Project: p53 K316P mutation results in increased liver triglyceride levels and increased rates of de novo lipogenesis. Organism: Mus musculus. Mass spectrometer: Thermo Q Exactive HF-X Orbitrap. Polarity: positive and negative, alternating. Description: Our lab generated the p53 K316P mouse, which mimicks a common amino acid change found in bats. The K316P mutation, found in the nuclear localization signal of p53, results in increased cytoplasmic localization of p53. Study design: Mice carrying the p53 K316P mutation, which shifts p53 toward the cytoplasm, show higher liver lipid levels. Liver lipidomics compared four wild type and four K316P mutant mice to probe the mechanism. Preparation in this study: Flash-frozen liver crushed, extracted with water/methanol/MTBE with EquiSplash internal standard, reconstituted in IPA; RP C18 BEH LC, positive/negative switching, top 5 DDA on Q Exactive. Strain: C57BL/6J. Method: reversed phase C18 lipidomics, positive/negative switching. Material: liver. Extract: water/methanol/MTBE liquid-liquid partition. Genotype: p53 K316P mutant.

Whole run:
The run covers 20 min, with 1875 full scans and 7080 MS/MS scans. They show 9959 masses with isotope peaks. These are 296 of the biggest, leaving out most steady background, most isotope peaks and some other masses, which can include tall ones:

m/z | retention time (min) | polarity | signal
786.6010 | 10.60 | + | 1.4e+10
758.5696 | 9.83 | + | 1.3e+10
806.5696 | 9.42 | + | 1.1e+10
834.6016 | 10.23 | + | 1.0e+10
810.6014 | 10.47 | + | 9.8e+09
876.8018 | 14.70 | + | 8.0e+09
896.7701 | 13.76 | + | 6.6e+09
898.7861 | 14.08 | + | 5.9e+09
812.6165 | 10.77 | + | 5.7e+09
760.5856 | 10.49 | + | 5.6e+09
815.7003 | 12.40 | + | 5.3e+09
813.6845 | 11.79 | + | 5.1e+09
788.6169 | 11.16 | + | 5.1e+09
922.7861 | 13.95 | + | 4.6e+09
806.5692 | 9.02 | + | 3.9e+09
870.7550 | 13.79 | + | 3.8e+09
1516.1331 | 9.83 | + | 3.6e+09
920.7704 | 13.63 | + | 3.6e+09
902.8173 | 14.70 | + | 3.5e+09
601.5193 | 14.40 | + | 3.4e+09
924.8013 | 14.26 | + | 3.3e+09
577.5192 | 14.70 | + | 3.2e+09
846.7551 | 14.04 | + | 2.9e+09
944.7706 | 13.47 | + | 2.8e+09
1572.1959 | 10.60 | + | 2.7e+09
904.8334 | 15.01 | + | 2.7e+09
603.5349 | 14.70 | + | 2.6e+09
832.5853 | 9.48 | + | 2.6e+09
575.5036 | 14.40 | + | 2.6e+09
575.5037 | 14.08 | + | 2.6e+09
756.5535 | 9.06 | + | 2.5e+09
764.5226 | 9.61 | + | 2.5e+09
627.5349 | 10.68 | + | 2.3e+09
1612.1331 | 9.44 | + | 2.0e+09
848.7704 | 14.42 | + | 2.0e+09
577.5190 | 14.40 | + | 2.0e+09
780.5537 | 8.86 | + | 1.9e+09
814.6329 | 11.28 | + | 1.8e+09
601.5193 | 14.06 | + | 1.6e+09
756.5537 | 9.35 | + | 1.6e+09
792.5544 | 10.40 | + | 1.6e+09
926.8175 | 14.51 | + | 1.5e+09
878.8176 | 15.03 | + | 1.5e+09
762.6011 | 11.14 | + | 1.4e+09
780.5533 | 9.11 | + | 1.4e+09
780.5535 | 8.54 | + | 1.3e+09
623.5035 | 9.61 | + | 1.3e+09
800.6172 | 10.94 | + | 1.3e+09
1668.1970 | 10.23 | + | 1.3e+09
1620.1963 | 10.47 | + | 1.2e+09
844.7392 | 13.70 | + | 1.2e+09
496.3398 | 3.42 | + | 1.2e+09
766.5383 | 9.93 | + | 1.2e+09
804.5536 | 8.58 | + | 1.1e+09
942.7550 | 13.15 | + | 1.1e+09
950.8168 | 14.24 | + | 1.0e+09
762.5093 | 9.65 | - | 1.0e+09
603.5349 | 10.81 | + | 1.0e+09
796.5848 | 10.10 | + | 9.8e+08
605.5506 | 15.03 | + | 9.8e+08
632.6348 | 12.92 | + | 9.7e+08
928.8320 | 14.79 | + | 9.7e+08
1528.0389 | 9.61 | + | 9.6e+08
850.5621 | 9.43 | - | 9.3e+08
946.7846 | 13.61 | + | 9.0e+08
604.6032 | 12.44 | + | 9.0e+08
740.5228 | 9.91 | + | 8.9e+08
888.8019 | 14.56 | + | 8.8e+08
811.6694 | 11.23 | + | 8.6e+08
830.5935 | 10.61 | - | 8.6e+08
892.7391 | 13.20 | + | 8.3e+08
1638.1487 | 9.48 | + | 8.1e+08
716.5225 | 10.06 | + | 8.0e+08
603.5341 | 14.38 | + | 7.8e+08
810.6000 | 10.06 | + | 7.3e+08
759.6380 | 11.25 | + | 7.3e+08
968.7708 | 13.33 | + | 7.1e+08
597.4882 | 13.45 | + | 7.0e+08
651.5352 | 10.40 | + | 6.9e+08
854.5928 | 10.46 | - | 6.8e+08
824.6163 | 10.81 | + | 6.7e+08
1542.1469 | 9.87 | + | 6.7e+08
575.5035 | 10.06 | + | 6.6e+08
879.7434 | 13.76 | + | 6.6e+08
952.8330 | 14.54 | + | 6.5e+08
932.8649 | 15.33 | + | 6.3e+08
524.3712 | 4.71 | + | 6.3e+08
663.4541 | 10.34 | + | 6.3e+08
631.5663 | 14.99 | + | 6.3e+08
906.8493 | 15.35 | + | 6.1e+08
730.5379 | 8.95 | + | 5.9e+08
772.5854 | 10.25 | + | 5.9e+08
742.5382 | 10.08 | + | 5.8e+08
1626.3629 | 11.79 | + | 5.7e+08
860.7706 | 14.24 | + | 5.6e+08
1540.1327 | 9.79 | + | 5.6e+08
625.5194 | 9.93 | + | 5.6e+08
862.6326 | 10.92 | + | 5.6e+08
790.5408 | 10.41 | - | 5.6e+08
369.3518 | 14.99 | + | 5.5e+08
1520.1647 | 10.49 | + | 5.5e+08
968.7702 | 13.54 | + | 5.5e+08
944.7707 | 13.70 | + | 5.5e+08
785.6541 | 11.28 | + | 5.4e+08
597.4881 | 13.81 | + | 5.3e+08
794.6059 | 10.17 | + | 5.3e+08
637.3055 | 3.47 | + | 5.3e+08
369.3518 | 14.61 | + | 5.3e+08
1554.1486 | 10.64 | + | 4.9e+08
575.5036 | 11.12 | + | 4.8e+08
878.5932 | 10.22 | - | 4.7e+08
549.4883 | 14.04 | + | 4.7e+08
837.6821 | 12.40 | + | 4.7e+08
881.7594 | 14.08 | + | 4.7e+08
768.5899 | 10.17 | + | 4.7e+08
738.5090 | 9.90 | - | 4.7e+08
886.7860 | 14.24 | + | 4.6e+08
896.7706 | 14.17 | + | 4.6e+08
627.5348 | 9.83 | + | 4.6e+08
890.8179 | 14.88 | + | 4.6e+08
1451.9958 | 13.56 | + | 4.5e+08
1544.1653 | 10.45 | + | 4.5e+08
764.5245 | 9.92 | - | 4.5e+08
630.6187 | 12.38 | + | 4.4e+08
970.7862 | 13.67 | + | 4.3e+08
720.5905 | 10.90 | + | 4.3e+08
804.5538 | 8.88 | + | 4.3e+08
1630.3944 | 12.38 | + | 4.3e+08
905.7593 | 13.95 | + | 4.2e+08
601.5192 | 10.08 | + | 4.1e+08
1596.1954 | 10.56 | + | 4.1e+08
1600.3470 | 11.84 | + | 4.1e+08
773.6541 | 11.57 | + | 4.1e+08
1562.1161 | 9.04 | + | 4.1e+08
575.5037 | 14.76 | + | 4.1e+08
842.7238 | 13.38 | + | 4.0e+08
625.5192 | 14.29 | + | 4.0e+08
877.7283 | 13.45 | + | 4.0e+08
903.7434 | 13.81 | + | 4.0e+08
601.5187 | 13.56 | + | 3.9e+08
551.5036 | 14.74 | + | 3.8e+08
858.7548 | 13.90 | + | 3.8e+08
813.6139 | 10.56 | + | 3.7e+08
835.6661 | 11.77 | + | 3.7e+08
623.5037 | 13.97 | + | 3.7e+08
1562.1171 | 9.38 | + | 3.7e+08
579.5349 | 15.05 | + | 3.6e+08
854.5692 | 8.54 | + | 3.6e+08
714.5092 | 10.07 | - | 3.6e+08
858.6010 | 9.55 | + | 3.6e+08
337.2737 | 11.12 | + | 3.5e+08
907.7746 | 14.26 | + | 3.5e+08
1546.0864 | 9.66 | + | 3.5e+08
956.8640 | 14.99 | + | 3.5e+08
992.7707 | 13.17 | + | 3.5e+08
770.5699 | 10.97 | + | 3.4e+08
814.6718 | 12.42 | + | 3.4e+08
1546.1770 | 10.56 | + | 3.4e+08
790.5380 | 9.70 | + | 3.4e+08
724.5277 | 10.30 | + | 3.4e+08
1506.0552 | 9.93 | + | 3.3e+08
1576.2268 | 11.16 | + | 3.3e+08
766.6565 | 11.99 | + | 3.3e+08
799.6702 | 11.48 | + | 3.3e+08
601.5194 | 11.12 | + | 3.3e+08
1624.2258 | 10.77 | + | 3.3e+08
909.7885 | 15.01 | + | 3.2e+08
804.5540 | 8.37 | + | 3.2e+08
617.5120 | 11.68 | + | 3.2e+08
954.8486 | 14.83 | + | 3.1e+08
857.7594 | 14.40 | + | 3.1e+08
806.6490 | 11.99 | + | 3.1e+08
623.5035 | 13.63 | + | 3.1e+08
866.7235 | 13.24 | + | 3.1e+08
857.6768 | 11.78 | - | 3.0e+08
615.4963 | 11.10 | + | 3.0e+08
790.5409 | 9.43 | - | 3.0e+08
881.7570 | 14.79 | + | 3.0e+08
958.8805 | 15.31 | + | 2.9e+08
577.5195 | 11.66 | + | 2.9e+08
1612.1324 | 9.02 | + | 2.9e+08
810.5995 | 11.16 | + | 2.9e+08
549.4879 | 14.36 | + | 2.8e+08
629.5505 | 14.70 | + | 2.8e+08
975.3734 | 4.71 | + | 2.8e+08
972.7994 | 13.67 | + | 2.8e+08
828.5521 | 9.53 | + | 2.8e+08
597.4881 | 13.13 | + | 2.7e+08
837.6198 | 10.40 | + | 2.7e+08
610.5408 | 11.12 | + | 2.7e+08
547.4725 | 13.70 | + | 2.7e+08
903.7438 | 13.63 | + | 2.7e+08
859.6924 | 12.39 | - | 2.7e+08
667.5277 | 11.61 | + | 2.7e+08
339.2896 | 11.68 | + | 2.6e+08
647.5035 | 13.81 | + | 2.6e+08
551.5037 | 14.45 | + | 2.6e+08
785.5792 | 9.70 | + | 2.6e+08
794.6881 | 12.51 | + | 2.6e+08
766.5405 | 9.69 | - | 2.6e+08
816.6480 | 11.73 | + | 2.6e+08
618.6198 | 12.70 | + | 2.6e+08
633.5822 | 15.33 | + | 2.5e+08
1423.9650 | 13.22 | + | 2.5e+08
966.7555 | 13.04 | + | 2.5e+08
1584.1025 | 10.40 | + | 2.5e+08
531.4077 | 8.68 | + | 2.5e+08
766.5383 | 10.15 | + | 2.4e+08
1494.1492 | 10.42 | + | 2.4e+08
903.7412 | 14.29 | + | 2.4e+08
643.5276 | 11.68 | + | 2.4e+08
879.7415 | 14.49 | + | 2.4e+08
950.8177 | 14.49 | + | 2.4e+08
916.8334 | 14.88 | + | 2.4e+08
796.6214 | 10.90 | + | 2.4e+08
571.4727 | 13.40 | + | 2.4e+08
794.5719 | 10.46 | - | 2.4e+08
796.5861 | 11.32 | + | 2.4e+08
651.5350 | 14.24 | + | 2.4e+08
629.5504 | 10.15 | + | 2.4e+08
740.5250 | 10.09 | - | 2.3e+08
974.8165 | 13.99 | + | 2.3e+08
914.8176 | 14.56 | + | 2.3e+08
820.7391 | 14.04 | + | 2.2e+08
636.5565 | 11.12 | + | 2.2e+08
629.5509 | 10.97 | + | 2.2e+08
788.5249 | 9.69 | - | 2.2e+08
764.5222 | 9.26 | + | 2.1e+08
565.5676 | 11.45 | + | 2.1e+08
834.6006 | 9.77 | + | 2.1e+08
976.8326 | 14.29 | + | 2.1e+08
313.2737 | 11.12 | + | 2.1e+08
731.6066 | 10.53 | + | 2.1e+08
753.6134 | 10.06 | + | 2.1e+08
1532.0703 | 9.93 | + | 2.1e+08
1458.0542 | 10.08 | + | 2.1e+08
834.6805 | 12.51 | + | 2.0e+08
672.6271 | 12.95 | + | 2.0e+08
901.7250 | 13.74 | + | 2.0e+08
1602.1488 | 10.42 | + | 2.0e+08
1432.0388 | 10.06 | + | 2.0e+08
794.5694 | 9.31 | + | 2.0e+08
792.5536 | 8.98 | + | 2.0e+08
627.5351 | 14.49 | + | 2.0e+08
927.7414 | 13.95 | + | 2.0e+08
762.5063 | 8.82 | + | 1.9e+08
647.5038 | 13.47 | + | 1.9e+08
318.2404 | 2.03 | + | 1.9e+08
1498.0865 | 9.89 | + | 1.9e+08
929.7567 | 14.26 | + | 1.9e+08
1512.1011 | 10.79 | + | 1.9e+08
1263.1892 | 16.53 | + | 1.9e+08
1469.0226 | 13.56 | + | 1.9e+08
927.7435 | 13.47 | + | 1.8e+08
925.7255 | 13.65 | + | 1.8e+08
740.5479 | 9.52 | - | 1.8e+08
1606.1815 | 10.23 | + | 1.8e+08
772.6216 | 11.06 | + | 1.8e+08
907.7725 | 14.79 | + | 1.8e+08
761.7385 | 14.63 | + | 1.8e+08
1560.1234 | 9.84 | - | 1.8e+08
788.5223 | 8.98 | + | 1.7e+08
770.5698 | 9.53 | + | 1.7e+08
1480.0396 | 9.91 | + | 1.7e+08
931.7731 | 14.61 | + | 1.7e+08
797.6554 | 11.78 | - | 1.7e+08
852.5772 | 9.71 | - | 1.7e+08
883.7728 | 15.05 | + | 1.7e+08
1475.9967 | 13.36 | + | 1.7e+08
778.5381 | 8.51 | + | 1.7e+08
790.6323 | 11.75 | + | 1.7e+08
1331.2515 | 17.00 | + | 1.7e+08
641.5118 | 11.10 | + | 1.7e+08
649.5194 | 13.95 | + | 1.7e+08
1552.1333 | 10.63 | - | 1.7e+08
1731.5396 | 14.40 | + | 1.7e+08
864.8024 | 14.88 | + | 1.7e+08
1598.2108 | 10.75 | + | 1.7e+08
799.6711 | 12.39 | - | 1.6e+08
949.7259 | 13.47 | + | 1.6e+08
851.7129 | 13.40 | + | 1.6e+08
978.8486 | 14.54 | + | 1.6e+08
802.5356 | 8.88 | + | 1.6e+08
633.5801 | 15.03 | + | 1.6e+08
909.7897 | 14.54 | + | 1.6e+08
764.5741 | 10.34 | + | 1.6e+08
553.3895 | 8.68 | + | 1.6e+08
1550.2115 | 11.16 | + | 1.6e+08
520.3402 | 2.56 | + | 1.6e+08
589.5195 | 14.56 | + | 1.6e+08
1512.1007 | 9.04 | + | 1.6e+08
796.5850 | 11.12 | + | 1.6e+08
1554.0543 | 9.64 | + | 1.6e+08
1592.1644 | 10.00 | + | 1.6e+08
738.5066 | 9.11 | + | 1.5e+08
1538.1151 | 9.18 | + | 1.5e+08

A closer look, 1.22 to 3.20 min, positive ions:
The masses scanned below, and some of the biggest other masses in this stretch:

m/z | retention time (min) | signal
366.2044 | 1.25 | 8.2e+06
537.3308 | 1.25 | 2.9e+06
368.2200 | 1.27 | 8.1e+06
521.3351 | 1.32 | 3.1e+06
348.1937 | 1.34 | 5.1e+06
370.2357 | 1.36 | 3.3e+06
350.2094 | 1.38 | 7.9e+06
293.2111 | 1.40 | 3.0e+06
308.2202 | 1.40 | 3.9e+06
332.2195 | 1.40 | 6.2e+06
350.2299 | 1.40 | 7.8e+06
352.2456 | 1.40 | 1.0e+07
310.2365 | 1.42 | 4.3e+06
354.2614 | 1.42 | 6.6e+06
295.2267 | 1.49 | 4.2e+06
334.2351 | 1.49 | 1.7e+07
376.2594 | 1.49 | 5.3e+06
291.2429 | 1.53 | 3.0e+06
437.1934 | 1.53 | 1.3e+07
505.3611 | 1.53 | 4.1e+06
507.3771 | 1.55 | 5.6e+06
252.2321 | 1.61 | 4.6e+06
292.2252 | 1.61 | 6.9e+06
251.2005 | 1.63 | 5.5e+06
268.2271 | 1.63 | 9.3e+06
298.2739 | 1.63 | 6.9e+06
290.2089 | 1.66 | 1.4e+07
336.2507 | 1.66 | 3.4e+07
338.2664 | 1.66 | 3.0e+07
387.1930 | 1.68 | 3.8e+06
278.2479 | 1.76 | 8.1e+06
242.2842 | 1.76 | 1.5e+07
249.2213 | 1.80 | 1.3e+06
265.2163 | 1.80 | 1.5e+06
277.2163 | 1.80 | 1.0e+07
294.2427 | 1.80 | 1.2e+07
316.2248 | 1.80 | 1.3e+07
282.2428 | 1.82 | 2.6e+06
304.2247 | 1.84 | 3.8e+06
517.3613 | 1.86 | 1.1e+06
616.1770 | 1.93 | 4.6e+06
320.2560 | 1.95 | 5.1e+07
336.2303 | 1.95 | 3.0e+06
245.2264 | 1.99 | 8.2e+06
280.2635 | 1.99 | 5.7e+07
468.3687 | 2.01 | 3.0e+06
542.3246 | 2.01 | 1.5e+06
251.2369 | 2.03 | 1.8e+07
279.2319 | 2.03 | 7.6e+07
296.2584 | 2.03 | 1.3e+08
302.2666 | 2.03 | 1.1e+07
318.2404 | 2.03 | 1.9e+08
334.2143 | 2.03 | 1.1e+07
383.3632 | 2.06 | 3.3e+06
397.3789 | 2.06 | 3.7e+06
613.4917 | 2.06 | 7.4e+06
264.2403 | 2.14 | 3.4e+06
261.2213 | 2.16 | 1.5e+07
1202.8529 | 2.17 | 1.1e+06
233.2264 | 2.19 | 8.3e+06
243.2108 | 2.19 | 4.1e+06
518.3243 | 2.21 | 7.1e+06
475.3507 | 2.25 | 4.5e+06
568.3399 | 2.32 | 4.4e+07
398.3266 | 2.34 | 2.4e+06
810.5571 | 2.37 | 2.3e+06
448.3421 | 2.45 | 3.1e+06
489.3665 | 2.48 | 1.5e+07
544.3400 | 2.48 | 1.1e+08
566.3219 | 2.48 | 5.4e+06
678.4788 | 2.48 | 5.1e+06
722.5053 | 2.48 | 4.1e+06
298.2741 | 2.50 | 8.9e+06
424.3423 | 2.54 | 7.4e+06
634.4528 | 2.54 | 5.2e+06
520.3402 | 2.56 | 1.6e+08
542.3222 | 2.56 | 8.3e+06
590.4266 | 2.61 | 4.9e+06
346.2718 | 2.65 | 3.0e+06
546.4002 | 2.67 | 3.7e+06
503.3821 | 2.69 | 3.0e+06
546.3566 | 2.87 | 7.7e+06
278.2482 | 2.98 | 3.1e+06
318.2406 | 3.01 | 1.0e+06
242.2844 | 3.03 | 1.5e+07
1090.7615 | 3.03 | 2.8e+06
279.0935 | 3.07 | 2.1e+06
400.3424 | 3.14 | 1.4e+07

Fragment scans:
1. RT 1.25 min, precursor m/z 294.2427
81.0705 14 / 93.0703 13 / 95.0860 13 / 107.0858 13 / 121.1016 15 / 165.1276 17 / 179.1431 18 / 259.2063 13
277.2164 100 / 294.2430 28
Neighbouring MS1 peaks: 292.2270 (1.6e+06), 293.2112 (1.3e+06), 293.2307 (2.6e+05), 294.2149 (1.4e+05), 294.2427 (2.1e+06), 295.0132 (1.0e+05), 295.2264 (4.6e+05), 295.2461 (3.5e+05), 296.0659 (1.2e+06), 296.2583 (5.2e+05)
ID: Ion formula C18H32NO2+; adduct and structure open.
Peaks: 294.2430 = precursor | 277.2164 = C18H29O2+ | 259.2063 = C18H27O+ | 179.1431 = C12H19O+ | 165.1276 = C11H17O+ | 121.1016 = C9H13+ | 107.0858 = C8H11+ | 95.0860 = C7H11+ | 93.0703 = C7H9+ | 81.0705 = C6H9+

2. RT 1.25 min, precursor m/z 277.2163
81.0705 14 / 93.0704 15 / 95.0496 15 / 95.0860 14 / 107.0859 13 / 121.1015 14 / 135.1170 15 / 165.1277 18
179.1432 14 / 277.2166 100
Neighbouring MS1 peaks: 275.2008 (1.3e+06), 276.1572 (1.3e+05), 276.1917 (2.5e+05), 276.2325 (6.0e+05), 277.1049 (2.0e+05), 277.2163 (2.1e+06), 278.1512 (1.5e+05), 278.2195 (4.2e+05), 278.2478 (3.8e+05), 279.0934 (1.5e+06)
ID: Appears at about the same time as scan 1, and together they fit one molecule, C18H31NO2, as [M+H]+ there and [M+H-NH3]+ here. The ion is then C18H29O2+.
Peaks: 277.2166 = precursor | 179.1432 = C12H19O+ | 165.1277 = C11H17O+ | 135.1170 = C10H15+ | 121.1015 = C9H13+ | 107.0859 = C8H11+ | 95.0860 = C7H11+ | 95.0496 = C6H7O+ | 93.0704 = C7H9+ | 81.0705 = C6H9+

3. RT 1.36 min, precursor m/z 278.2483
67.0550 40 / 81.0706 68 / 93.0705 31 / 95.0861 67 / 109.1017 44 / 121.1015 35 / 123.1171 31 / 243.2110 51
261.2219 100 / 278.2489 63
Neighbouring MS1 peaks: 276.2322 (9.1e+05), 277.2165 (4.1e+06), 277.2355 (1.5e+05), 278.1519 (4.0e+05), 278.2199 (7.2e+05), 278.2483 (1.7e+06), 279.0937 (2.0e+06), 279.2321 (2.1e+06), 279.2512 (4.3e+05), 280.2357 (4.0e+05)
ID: Ion formula C18H32NO+; adduct and structure open.
Peaks: 278.2489 = precursor | 261.2219 = C18H29O+ | 243.2110 = C18H27+ | 123.1171 = C9H15+ | 121.1015 = C9H13+ | 109.1017 = C8H13+ | 95.0861 = C7H11+ | 93.0705 = C7H9+ | 81.0706 = C6H9+ | 67.0550 = C5H7+

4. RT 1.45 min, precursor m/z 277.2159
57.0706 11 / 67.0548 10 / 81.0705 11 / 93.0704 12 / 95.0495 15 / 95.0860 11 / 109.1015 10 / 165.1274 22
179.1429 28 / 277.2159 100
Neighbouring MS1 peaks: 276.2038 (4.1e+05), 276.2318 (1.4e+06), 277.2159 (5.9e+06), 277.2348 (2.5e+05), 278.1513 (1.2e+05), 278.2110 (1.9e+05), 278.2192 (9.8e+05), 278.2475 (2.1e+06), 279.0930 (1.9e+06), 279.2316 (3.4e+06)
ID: Elutes with scan 1, and the two masses fit one molecule, C18H31NO2, as [M+H]+ there and [M+H-NH3]+ here. That would make the ion C18H29O2+.
Peaks: 277.2159 = precursor | 179.1429 = C12H19O+ | 165.1274 = C11H17O+ | 109.1015 = C8H13+ | 95.0860 = C7H11+ | 95.0495 = C6H7O+ | 93.0704 = C7H9+ | 81.0705 = C6H9+ | 67.0548 = C5H7+ | 57.0706 = C4H9+

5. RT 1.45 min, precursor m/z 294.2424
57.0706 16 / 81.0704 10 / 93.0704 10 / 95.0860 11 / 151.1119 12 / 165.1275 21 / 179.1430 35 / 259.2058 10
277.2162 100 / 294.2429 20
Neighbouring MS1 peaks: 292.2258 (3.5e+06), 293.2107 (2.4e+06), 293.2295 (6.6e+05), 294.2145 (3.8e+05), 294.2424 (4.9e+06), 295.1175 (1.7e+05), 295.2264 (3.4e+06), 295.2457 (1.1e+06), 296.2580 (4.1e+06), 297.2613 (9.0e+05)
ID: Ion formula C18H32NO2+; adduct and structure open.
Peaks: 294.2429 = precursor | 277.2162 = C18H29O2+ | 259.2058 = C18H27O+ | 179.1430 = C12H19O+ | 165.1275 = C11H17O+ | 151.1119 = C10H15O+ | 95.0860 = C7H11+ | 93.0704 = C7H9+ | 81.0704 = C6H9+ | 57.0706 = C4H9+

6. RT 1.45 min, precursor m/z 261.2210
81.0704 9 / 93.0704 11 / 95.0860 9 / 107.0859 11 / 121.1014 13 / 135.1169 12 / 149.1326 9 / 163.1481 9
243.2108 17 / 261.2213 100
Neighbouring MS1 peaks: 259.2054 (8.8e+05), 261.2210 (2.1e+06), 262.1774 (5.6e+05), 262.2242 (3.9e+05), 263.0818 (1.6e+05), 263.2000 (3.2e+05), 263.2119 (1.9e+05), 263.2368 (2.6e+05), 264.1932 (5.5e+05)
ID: Ion formula C18H29O+; adduct and structure open. Class: Fatty Acyls.
Peaks: 261.2213 = precursor | 243.2108 = C18H27+ | 163.1481 = C12H19+ | 149.1326 = C11H17+ | 135.1169 = C10H15+ | 121.1014 = C9H13+ | 107.0859 = C8H11+ | 95.0860 = C7H11+ | 93.0704 = C7H9+ | 81.0704 = C6H9+

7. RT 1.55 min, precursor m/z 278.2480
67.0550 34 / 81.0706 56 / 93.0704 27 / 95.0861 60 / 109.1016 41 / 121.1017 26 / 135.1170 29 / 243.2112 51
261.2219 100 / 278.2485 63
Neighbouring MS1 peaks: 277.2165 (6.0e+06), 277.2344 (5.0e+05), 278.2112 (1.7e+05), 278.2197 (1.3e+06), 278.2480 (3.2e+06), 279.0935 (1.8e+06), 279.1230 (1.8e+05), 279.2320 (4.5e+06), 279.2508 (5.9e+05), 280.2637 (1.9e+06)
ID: Ion formula C18H32NO+; adduct and structure open.
Peaks: 278.2485 = precursor | 261.2219 = C18H29O+ | 243.2112 = C18H27+ | 135.1170 = C10H15+ | 121.1017 = C9H13+ | 109.1016 = C8H13+ | 95.0861 = C7H11+ | 93.0704 = C7H9+ | 81.0706 = C6H9+ | 67.0550 = C5H7+

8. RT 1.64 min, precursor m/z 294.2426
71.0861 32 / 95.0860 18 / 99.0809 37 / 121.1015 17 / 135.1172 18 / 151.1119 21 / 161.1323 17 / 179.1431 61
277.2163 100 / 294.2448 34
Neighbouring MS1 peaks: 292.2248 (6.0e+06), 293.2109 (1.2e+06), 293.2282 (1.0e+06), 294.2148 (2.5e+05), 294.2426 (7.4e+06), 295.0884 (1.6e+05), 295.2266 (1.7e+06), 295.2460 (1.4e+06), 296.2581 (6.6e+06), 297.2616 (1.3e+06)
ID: Ion formula C18H32NO2+; adduct and structure open.
Peaks: 294.2448 = precursor | 277.2163 = C18H29O2+ | 179.1431 = C12H19O+ | 161.1323 = C12H17+ | 151.1119 = C10H15O+ | 135.1172 = C10H15+ | 121.1015 = C9H13+ | 99.0809 = C6H11O+ | 95.0860 = C7H11+ | 71.0861 = C5H11+

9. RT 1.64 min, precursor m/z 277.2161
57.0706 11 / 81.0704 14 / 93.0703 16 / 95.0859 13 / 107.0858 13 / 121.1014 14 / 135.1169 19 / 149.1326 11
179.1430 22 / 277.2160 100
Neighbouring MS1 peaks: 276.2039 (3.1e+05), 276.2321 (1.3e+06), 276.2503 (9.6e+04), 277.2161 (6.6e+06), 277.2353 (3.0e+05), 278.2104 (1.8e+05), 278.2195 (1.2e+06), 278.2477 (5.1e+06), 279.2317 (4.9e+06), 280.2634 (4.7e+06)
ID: This mass peaks at the same time as that of scan 1, and together they fit one molecule, C18H31NO2, as [M+H]+ there and [M+H-NH3]+ here. So this ion is probably C18H29O2+.
Peaks: 277.2160 = precursor | 179.1430 = C12H19O+ | 149.1326 = C11H17+ | 135.1169 = C10H15+ | 121.1014 = C9H13+ | 107.0858 = C8H11+ | 95.0859 = C7H11+ | 93.0703 = C7H9+ | 81.0704 = C6H9+ | 57.0706 = C4H9+

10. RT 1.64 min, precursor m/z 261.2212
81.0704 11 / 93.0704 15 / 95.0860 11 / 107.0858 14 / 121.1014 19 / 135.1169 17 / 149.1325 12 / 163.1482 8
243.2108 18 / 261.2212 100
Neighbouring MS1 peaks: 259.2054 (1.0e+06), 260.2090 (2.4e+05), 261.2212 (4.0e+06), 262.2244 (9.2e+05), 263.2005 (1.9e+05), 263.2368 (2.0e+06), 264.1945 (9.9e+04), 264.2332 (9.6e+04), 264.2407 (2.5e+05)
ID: Ion formula C18H29O+; adduct and structure open. Class: Fatty Acyls.
Peaks: 261.2212 = precursor | 243.2108 = C18H27+ | 163.1482 = C12H19+ | 149.1325 = C11H17+ | 135.1169 = C10H15+ | 121.1014 = C9H13+ | 107.0858 = C8H11+ | 95.0860 = C7H11+ | 93.0704 = C7H9+ | 81.0704 = C6H9+

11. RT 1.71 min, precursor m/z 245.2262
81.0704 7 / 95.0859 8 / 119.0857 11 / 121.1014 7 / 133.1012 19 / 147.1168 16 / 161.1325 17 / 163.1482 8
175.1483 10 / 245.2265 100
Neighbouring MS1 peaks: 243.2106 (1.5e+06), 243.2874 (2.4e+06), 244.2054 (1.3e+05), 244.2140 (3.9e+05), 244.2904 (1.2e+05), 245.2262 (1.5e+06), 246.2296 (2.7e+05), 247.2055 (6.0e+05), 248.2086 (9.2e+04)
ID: Ion formula C18H29+; adduct and structure open.
Peaks: 245.2265 = precursor | 175.1483 = C13H19+ | 163.1482 = C12H19+ | 161.1325 = C12H17+ | 147.1168 = C11H15+ | 133.1012 = C10H13+ | 121.1014 = C9H13+ | 119.0857 = C9H11+ | 95.0859 = C7H11+ | 81.0704 = C6H9+

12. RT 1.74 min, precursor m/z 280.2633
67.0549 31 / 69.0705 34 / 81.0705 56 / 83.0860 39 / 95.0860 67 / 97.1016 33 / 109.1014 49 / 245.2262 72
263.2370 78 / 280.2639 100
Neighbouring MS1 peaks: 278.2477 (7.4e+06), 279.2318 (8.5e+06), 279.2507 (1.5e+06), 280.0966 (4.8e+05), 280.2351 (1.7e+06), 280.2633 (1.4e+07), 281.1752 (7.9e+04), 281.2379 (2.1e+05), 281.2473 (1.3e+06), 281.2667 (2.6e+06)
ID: Ion formula C18H34NO+; adduct and structure open. Class: Fatty Acyls.
Peaks: 280.2639 = precursor | 263.2370 = C18H31O+ | 245.2262 = C18H29+ | 109.1014 = C8H13+ | 97.1016 = C7H13+ | 95.0860 = C7H11+ | 83.0860 = C6H11+ | 81.0705 = C6H9+ | 69.0705 = C5H9+ | 67.0549 = C5H7+

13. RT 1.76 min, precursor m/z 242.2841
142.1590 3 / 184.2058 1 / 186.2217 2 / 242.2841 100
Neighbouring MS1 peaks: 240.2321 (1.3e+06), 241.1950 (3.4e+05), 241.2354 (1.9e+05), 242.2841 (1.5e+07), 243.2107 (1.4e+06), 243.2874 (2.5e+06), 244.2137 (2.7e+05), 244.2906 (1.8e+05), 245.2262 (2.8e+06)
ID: Likely Tetrabutylammonium, CCCC[N+](CCCC)(CCCC)CCCC or a close isomer (C16H36N, [M]+). Class: Organonitrogen compounds.
Peaks: 242.2841 = precursor | 186.2217 = C12H28N+ | 184.2058 = C12H26N+ | 142.1590 = C9H20N+
Chance of each structure for C16H36N [M]+: Tetrabutylammonium, CCCC[N+](CCCC)(CCCC)CCCC (0.48) | not listed (0.52)

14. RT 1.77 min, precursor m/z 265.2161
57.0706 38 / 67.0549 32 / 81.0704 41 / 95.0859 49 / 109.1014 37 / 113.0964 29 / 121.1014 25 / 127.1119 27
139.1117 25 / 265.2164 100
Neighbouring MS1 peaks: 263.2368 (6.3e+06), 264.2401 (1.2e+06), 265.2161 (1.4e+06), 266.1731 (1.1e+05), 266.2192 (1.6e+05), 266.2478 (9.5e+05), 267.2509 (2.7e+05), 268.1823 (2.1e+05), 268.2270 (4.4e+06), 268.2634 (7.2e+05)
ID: Ion formula C17H29O2+; adduct and structure open. Class: Fatty Acyls.
Peaks: 265.2164 = precursor | 139.1117 = C9H15O+ | 127.1119 = C8H15O+ | 121.1014 = C9H13+ | 113.0964 = C7H13O+ | 109.1014 = C8H13+ | 95.0859 = C7H11+ | 81.0704 = C6H9+ | 67.0549 = C5H7+ | 57.0706 = C4H9+

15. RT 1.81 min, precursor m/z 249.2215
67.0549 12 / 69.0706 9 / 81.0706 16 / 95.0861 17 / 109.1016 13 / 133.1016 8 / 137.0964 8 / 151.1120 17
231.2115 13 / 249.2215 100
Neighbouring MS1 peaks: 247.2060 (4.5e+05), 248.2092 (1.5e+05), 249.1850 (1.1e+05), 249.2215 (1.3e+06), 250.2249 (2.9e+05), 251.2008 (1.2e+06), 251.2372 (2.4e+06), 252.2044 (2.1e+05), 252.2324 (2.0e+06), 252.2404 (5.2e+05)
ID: Ion formula C17H29O+; adduct and structure open.
Peaks: 249.2215 = precursor | 231.2115 = C17H27+ | 151.1120 = C10H15O+ | 137.0964 = C9H13O+ | 133.1016 = C10H13+ | 109.1016 = C8H13+ | 95.0861 = C7H11+ | 81.0706 = C6H9+ | 69.0706 = C5H9+ | 67.0549 = C5H7+

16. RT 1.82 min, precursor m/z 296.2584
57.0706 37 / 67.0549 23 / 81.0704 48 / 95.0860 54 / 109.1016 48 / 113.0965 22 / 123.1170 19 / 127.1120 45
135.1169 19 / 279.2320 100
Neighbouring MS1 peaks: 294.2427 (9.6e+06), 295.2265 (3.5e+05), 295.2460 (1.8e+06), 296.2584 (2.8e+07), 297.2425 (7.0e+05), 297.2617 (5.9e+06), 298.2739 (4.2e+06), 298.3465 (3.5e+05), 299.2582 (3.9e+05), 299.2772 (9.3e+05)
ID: Ion formula C18H34NO2+; adduct and structure open.
Peaks: 279.2320 = C18H31O2+ | 135.1169 = C10H15+ | 127.1120 = C8H15O+ | 123.1170 = C9H15+ | 113.0965 = C7H13O+ | 109.1016 = C8H13+ | 95.0860 = C7H11+ | 81.0704 = C6H9+ | 67.0549 = C5H7+ | 57.0706 = C4H9+

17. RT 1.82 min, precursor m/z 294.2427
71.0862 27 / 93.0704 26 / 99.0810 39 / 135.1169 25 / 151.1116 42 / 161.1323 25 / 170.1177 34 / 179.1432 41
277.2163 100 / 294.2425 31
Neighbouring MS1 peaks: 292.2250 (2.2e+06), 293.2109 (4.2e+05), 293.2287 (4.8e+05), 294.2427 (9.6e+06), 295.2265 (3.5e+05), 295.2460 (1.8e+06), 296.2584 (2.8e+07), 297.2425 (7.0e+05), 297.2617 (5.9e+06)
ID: Ion formula C18H32NO2+; adduct and structure open.
Peaks: 294.2425 = precursor | 277.2163 = C18H29O2+ | 179.1432 = C12H19O+ | 170.1177 = C9H16NO2+ | 161.1323 = C12H17+ | 151.1116 = C10H15O+ | 135.1169 = C10H15+ | 99.0810 = C6H11O+ | 93.0704 = C7H9+ | 71.0862 = C5H11+

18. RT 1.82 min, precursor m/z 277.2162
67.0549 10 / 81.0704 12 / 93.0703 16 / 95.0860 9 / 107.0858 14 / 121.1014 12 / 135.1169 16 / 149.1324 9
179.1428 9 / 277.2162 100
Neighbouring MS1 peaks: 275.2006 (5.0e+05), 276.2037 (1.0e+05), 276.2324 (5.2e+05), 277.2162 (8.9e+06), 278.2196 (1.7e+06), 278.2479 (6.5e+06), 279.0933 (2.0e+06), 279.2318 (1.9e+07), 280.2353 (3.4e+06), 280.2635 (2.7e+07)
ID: This mass peaks at the same time as that of scan 1, and the two masses fit one molecule, C18H31NO2, as [M+H]+ there and [M+H-NH3]+ here. The ion is then C18H29O2+.
Peaks: 277.2162 = precursor | 179.1428 = C12H19O+ | 149.1324 = C11H17+ | 135.1169 = C10H15+ | 121.1014 = C9H13+ | 107.0858 = C8H11+ | 95.0860 = C7H11+ | 93.0703 = C7H9+ | 81.0704 = C6H9+ | 67.0549 = C5H7+

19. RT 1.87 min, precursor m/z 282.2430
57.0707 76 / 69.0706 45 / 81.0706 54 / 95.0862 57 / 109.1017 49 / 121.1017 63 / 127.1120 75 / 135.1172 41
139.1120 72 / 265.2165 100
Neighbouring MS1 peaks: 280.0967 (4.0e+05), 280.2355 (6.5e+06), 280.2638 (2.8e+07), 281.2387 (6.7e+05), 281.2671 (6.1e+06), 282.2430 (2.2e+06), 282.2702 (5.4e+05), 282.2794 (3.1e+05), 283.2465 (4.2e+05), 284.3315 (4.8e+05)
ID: Ion formula C17H32NO2+; adduct and structure open.
Peaks: 265.2165 = C17H29O2+ | 139.1120 = C9H15O+ | 135.1172 = C10H15+ | 127.1120 = C8H15O+ | 121.1017 = C9H13+ | 109.1017 = C8H13+ | 95.0862 = C7H11+ | 81.0706 = C6H9+ | 69.0706 = C5H9+ | 57.0707 = C4H9+

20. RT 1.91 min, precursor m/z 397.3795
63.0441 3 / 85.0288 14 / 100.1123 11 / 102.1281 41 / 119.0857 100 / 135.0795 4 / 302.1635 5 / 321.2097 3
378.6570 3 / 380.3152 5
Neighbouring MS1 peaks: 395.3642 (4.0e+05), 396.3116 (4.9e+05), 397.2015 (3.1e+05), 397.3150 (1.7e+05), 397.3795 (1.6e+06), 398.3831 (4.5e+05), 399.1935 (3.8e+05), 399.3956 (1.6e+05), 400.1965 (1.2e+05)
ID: Ion formula C24H49N2O2+; adduct and structure open.
Peaks: 119.0857 = C9H11+ | 102.1281 = C6H16N+ | 100.1123 = C6H14N+ | 85.0288 = C4H5O2+

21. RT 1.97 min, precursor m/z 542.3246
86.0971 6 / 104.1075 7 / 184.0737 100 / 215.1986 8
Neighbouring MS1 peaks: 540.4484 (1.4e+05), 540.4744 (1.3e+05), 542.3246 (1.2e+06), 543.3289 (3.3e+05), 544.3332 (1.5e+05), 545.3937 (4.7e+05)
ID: LPC 20:5, C28H48NO7P, [M+H]+; lysophosphatidylcholine by its class-specific fragments. Double-bond position and branching are not determined.
Peaks: 184.0737 = C5H15NO4P+ | 104.1075 = C5H14NO+ | 86.0971 = C5H12N+

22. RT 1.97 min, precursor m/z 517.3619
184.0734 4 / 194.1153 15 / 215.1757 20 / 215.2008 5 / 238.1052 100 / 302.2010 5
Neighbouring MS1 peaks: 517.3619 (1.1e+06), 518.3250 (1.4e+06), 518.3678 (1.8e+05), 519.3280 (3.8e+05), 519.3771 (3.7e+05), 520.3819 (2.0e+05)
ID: Ion formula probably C28H50N2NaO5+. Another ion of the same compound would help confirm this.
Peaks: 238.1052 = C10H17NNaO4+ | 215.2008 = C13H27O2+ | 215.1757 = C11H23N2O2+ | 194.1153 = C9H17NNaO2+

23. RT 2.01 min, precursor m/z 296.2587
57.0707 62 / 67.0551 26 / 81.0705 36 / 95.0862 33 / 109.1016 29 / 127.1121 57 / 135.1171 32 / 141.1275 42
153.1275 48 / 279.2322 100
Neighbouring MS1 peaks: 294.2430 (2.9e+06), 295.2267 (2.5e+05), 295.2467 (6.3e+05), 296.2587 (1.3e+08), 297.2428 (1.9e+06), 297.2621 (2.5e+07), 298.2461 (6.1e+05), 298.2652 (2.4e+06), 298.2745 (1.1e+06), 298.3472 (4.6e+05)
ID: Ion formula C18H34NO2+; adduct and structure open.
Peaks: 279.2322 = C18H31O2+ | 153.1275 = C10H17O+ | 141.1275 = C9H17O+ | 135.1171 = C10H15+ | 127.1121 = C8H15O+ | 109.1016 = C8H13+ | 95.0862 = C7H11+ | 81.0705 = C6H9+ | 67.0551 = C5H7+ | 57.0707 = C4H9+

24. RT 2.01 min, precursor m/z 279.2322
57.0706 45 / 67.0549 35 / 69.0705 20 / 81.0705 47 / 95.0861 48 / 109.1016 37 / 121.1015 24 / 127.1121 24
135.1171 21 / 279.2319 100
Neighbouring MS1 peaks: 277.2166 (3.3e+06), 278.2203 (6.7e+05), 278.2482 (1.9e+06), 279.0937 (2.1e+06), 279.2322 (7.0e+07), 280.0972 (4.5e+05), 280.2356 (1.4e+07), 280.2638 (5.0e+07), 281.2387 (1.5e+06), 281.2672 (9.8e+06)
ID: Comes out with scan 16, and together they fit one molecule, C18H33NO2, as [M+H]+ there and [M+H-NH3]+ here. That would make the ion C18H31O2+.
Peaks: 279.2319 = precursor | 135.1171 = C10H15+ | 127.1121 = C8H15O+ | 121.1015 = C9H13+ | 109.1016 = C8H13+ | 95.0861 = C7H11+ | 81.0705 = C6H9+ | 69.0705 = C5H9+ | 67.0549 = C5H7+ | 57.0706 = C4H9+

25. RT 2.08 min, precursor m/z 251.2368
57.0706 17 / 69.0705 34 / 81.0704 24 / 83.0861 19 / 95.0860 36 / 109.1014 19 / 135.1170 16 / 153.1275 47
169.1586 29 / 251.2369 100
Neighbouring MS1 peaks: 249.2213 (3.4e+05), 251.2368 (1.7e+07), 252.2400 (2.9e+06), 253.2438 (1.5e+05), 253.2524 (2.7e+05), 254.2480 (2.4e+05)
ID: Ion formula C17H31O+; adduct and structure open. Class: Organooxygen compounds.
Peaks: 251.2369 = precursor | 169.1586 = C11H21O+ | 153.1275 = C10H17O+ | 135.1170 = C10H15+ | 109.1014 = C8H13+ | 95.0860 = C7H11+ | 83.0861 = C6H11+ | 81.0704 = C6H9+ | 69.0705 = C5H9+ | 57.0706 = C4H9+

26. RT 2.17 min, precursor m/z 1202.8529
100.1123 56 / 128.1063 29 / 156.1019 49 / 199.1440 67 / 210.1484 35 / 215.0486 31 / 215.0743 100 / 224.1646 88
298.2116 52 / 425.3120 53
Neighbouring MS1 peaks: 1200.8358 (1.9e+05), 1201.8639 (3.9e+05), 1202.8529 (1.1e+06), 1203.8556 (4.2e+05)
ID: Formula C62H111N11O12 ([M+H]+), rings plus double bonds: 13. No structure assigned.
Peaks: 298.2116 = C11H24N9O+ | 224.1646 = C13H22NO2+ | 210.1484 = C10H18N4O+• | 199.1440 = C10H19N2O2+ | 156.1019 = C8H14NO2+ | 100.1123 = C6H14N+

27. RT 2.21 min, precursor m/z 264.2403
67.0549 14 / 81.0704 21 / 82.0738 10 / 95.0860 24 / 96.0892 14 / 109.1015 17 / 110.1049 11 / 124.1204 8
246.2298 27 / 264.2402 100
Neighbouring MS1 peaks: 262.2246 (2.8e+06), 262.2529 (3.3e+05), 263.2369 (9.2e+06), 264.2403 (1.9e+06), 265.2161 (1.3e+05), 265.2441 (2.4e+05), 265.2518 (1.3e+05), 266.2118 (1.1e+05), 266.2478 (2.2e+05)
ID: Ion formula C18H31O+; adduct and structure open. Class: Fatty Acyls. What was isolated is the M+1 isotope of that ion.

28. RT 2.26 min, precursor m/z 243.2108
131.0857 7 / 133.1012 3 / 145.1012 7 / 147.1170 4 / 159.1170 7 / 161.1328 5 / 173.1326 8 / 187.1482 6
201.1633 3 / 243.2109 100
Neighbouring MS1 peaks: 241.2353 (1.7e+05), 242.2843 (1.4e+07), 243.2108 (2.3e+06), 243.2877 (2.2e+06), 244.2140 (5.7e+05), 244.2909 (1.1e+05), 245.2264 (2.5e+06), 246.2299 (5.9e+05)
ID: This mass peaks at the same time as that of scan 6, whose fragments include this mass, so it may be a piece broken off in the ion source. Without that clue: Ion formula C18H27+; adduct and structure open.
Peaks: 243.2109 = precursor | 187.1482 = C14H19+ | 173.1326 = C13H17+ | 161.1328 = C12H17+ | 159.1170 = C12H15+ | 147.1170 = C11H15+ | 145.1012 = C11H13+ | 133.1012 = C10H13+ | 131.0857 = C10H11+
Chance of each structure for C18H28O [M+H-H2O]+: CCC=CCC=CCC=CC=CC(O)CC=CCC (in silico) (0.04) | CCC=CCC=CC=CC(O)CC=CCC=CCC (in silico) (0.03) | CCC=CCC=CCC=CCC=CC=CC(O)CC (in silico) (0.03) | not listed (0.90)

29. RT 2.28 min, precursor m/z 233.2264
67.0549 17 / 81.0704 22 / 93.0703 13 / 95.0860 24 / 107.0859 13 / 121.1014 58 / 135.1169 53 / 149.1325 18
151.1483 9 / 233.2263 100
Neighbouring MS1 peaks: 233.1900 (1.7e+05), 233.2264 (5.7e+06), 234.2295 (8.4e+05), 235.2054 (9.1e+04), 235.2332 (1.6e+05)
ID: Ion formula C17H29+; adduct and structure open.
Peaks: 233.2263 = precursor | 151.1483 = C11H19+ | 149.1325 = C11H17+ | 135.1169 = C10H15+ | 121.1014 = C9H13+ | 107.0859 = C8H11+ | 95.0860 = C7H11+ | 93.0703 = C7H9+ | 81.0704 = C6H9+ | 67.0549 = C5H7+

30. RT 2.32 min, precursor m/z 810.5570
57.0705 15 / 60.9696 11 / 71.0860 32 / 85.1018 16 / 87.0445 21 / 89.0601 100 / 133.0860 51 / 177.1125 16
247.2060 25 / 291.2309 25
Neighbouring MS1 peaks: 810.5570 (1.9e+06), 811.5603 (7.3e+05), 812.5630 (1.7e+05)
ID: C41H80NO14+; most likely C41H76O14 as [M+NH4]+. No structure assigned. Class: Phenol ethers.
Peaks: 247.2060 = C17H27O+ | 177.1125 = C8H17O4+ | 133.0860 = C6H13O3+ | 89.0601 = C4H9O2+ | 87.0445 = C4H7O2+ | 85.1018 = C6H13+ | 71.0860 = C5H11+ | 57.0705 = C4H9+
Chance of each structure for C41H76O14 [M+NH4]+: CCCCCCCCCc1ccc(OCCOCCOCCOCCOCCOCCOCCOCCOCCOCCOCCOCCOCCO)cc1 (0.46) | CCCCCCC(C)(C)c1ccc(OCCOCCOCCOCCOCCOCCOCCOCCOCCOCCOCCOCCOCCO)cc1 (0.07) | CCC(C)CCC(CC)c1ccc(OCCOCCOCCOCCOCCOCCOCCOCCOCCOCCOCCOCCOCCO)cc1 (0.05) | CCCCCC(C)(CC)c1ccc(OCCOCCOCCOCCOCCOCCOCCOCCOCCOCCOCCOCCOCCO)cc1 (0.04) | not listed (0.38)

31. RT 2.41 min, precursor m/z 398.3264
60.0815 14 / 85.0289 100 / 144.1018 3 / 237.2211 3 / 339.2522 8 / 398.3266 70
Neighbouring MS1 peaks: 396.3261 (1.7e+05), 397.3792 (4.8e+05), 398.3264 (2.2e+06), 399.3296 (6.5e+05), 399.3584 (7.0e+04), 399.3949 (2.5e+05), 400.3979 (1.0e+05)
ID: CAR 16:1, C23H43NO4, [M+H]+; acylcarnitine by its class-specific fragments.
Peaks: 398.3266 = precursor | 85.0289 = C4H5O2+ | 60.0815 = C3H10N+

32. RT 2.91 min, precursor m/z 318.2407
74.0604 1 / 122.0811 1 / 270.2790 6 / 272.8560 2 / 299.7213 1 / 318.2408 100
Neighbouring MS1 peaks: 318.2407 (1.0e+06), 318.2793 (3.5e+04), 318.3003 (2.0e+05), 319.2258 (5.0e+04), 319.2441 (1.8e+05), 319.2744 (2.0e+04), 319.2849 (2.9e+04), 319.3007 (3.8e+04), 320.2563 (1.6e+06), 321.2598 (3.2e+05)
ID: Ion formula C18H33NNaO2+; adduct and structure open. Another ion of the same compound would help confirm this.

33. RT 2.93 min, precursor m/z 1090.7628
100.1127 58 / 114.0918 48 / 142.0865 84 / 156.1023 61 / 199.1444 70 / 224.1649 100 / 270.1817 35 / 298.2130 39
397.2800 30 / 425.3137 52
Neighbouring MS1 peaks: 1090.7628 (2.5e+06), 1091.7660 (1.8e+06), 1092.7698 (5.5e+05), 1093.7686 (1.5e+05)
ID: C55H100N11O11+; most likely C55H99N11O11 as [M+H]+. No structure assigned.
Peaks: 298.2130 = C15H28N3O3+ | 270.1817 = C13H24N3O3+ | 224.1649 = C13H22NO2+ | 199.1444 = C10H19N2O2+ | 156.1023 = C8H14NO2+ | 142.0865 = C7H12NO2+ | 114.0918 = C6H12NO+ | 100.1127 = C6H14N+
Chance of each structure for C55H99N11O11 [M+H]+: CCC1NC(=O)CN(C)C(=O)C(C(C)C)N(C)C(=O)C(CC(C)C)N(C)C(=O)C(CC(C)C)N(C)C(=O)C(C)NC(=O)C(C)NC(=O)C(CC(C)C)N(C)C(=O)C(C(C)C)NC(=O)C(CC(C)C)N(C)C(=O)CN(C)C1=O (0.17) | not listed (0.83)

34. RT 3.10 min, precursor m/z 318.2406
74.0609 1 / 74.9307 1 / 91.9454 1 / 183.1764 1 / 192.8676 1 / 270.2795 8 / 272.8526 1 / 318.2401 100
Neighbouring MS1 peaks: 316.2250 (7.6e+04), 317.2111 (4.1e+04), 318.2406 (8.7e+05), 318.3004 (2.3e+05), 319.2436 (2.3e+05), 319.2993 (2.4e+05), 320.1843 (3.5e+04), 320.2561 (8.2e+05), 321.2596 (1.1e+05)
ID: Ion formula C18H33NNaO2+; adduct and structure open. Another ion of the same compound would help confirm this.

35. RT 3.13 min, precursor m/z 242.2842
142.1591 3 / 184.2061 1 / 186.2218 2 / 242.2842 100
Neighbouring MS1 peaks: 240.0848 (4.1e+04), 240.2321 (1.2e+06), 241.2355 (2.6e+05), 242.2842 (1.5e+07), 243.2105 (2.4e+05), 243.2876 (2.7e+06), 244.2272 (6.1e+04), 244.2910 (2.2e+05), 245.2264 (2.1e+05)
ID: Likely Tetrabutylammonium, CCCC[N+](CCCC)(CCCC)CCCC or a close isomer (C16H36N, [M]+). Class: Organonitrogen compounds.
Peaks: 242.2842 = precursor | 186.2218 = C12H28N+ | 184.2061 = C12H26N+ | 142.1591 = C9H20N+
Chance of each structure for C16H36N [M]+: Tetrabutylammonium, CCCC[N+](CCCC)(CCCC)CCCC (0.48) | not listed (0.52)

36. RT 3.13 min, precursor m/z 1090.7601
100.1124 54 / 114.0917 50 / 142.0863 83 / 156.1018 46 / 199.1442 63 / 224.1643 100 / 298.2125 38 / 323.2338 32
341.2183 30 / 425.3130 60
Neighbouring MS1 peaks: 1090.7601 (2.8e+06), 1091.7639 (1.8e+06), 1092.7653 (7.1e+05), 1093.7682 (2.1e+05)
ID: C55H100N11O11+; most likely C55H99N11O11 as [M+H]+. No structure assigned.
Peaks: 323.2338 = C18H31N2O3+ | 199.1442 = C10H19N2O2+ | 156.1018 = C8H14NO2+ | 142.0863 = C7H12NO2+ | 114.0917 = C6H12NO+ | 100.1124 = C6H14N+
Chance of each structure for C55H99N11O11 [M+H]+: CCC1NC(=O)CN(C)C(=O)C(C(C)C)N(C)C(=O)C(CC(C)C)N(C)C(=O)C(CC(C)C)N(C)C(=O)C(C)NC(=O)C(C)NC(=O)C(CC(C)C)N(C)C(=O)C(C(C)C)NC(=O)C(CC(C)C)N(C)C(=O)CN(C)C1=O (0.17) | not listed (0.83)

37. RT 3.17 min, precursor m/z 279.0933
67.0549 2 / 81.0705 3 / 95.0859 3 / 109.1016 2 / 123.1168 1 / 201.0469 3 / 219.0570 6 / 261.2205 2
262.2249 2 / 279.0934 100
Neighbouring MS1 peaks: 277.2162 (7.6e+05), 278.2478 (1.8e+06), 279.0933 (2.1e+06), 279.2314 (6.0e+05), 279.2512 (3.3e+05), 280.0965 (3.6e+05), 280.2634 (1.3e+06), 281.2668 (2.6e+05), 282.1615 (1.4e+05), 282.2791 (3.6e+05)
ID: Ion formula C18H16OP+; adduct and structure open.

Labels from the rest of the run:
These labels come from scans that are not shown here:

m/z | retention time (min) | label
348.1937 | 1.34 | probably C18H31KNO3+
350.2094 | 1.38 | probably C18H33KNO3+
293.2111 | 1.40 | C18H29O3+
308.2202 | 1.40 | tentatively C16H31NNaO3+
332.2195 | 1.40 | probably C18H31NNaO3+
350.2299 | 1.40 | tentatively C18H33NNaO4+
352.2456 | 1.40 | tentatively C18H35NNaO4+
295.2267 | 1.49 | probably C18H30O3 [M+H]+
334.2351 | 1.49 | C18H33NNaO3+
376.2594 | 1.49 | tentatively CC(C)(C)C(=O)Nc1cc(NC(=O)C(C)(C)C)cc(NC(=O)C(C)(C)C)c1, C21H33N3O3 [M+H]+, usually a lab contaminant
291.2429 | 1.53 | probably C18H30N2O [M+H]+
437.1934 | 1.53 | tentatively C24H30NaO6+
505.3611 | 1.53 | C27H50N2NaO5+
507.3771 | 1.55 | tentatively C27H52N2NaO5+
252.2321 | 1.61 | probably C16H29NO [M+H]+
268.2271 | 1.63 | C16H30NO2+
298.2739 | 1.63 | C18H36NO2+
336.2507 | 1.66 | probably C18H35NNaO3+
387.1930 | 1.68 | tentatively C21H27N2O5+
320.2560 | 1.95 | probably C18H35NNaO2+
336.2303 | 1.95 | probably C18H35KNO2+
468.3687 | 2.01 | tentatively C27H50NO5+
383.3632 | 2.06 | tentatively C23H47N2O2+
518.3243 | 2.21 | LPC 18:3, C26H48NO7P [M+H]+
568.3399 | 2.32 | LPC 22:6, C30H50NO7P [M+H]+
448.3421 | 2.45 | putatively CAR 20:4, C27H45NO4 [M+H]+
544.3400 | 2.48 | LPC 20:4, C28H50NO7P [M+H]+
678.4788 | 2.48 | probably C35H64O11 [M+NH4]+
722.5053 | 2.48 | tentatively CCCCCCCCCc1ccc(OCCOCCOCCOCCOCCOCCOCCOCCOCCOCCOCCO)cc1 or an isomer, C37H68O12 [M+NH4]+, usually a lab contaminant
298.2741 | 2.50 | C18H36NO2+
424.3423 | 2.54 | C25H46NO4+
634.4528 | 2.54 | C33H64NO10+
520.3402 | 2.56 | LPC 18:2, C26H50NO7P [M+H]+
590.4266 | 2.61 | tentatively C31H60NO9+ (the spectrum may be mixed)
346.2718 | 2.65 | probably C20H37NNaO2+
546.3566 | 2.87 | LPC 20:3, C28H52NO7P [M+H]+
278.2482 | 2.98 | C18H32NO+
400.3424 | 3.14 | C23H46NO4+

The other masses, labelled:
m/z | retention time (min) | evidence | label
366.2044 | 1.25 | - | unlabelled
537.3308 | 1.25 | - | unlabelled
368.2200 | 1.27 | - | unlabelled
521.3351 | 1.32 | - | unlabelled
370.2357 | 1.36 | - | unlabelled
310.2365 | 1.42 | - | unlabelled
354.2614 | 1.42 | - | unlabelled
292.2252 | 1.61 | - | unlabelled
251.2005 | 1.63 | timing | probably [M+H-NH3]+ of the molecule that gives 268.2271 (C16H29NO2)
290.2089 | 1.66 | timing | probably [M+Na]+ of the molecule that gives 268.2271 (C16H29NO2)
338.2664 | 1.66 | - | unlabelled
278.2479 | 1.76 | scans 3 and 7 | C18H32NO+
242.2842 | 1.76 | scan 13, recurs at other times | likely Tetrabutylammonium or an isomer, C16H36N [M]+, usually a lab contaminant (perhaps background, or a peak's tail)
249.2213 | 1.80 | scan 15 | C17H29O+
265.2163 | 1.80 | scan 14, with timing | probably [M+H-NH3]+ of the molecule that gives 282.2428 (C17H31NO2)
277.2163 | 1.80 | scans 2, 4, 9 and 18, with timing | probably [M+H-NH3]+ of the molecule that gives 294.2427 (C18H31NO2)
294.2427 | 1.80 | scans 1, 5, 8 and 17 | C18H32NO2+, which with 316.2248 and 277.2163 fits [M+H]+ of C18H31NO2
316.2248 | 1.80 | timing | probably [M+Na]+ of the molecule that gives 294.2427 (C18H31NO2)
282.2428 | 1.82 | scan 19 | C17H32NO2+, which with 304.2247 and 265.2163 fits [M+H]+ of C17H31NO2
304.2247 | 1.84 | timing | probably [M+Na]+ of the molecule that gives 282.2428 (C17H31NO2)
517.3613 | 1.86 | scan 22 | tentatively C28H50N2NaO5+
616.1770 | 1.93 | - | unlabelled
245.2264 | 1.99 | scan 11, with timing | C18H29+, probably an in-source fragment of the molecule that gives 280.2635 (C18H34NO+)
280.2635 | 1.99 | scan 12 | C18H34NO+
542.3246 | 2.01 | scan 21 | LPC 20:5, C28H48NO7P [M+H]+
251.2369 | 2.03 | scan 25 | C17H31O+
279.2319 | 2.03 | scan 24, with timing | probably [M+H-NH3]+ of the molecule that gives 296.2584 (C18H33NO2)
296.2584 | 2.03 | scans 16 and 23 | C18H34NO2+, which with 318.2404, 334.2143, 613.4917 and 279.2319 fits [M+H]+ of C18H33NO2
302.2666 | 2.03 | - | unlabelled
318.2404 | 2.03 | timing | probably [M+Na]+ of the molecule that gives 296.2584 (C18H33NO2)
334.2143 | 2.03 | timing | probably [M+K]+ of the molecule that gives 296.2584 (C18H33NO2)
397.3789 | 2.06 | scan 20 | C24H49N2O2+
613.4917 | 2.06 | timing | probably [2M+Na]+ of the molecule that gives 296.2584 (C18H33NO2)
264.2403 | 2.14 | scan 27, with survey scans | probably an isotope peak of 263.2370
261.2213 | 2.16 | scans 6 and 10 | C18H29O+
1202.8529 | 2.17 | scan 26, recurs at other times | probably C62H111N11O12 [M+H]+ (perhaps background, or a peak's tail)
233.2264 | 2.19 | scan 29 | C17H29+
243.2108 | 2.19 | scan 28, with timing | C18H27+, probably an in-source fragment of the molecule that gives 261.2213 (C18H29O+)
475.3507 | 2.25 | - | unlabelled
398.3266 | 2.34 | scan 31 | CAR 16:1, C23H43NO4 [M+H]+
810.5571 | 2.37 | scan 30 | probably C41H76O14 [M+NH4]+
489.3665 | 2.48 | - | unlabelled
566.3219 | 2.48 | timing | probably [M+Na]+ of the molecule that gives 544.3400 (LPC 20:4)
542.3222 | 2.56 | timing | probably [M+Na]+ of the molecule that gives 520.3402 (LPC 18:2)
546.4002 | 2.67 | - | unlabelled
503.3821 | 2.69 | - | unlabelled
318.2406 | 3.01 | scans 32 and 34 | probably C18H33NNaO2+
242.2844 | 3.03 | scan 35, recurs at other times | likely Tetrabutylammonium or an isomer, C16H36N [M]+, usually a lab contaminant (perhaps background, or a peak's tail)
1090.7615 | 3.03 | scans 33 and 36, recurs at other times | probably C55H99N11O11 [M+H]+ (perhaps background, or a peak's tail)
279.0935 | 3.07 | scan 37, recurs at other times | probably C18H16OP+ (perhaps background, or a peak's tail)

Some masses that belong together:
- At 1.63 min, 3 masses probably come from one molecule, C16H29NO2: 268.2271 [M+H]+, 290.2089 [M+Na]+ and 251.2005 [M+H-NH3]+.
- At 1.80 min, 3 masses probably come from one molecule, C18H31NO2: 294.2427 [M+H]+, 316.2248 [M+Na]+ and 277.2163 [M+H-NH3]+.
- At 1.82 min, 3 masses probably come from one molecule, C17H31NO2: 282.2428 [M+H]+, 304.2247 [M+Na]+ and 265.2163 [M+H-NH3]+.
- At 2.03 min, 5 masses probably come from one molecule, C18H33NO2: 296.2584 [M+H]+, 318.2404 [M+Na]+, 334.2143 [M+K]+, 613.4917 [2M+Na]+ and 279.2319 [M+H-NH3]+.
- At 2.48 min, 2 masses probably come from one molecule, LPC 20:4 (C28H50NO7P): 544.3400 [M+H]+ and 566.3219 [M+Na]+.
- At 2.56 min, 2 masses probably come from one molecule, LPC 18:2 (C26H50NO7P): 520.3402 [M+H]+ and 542.3222 [M+Na]+.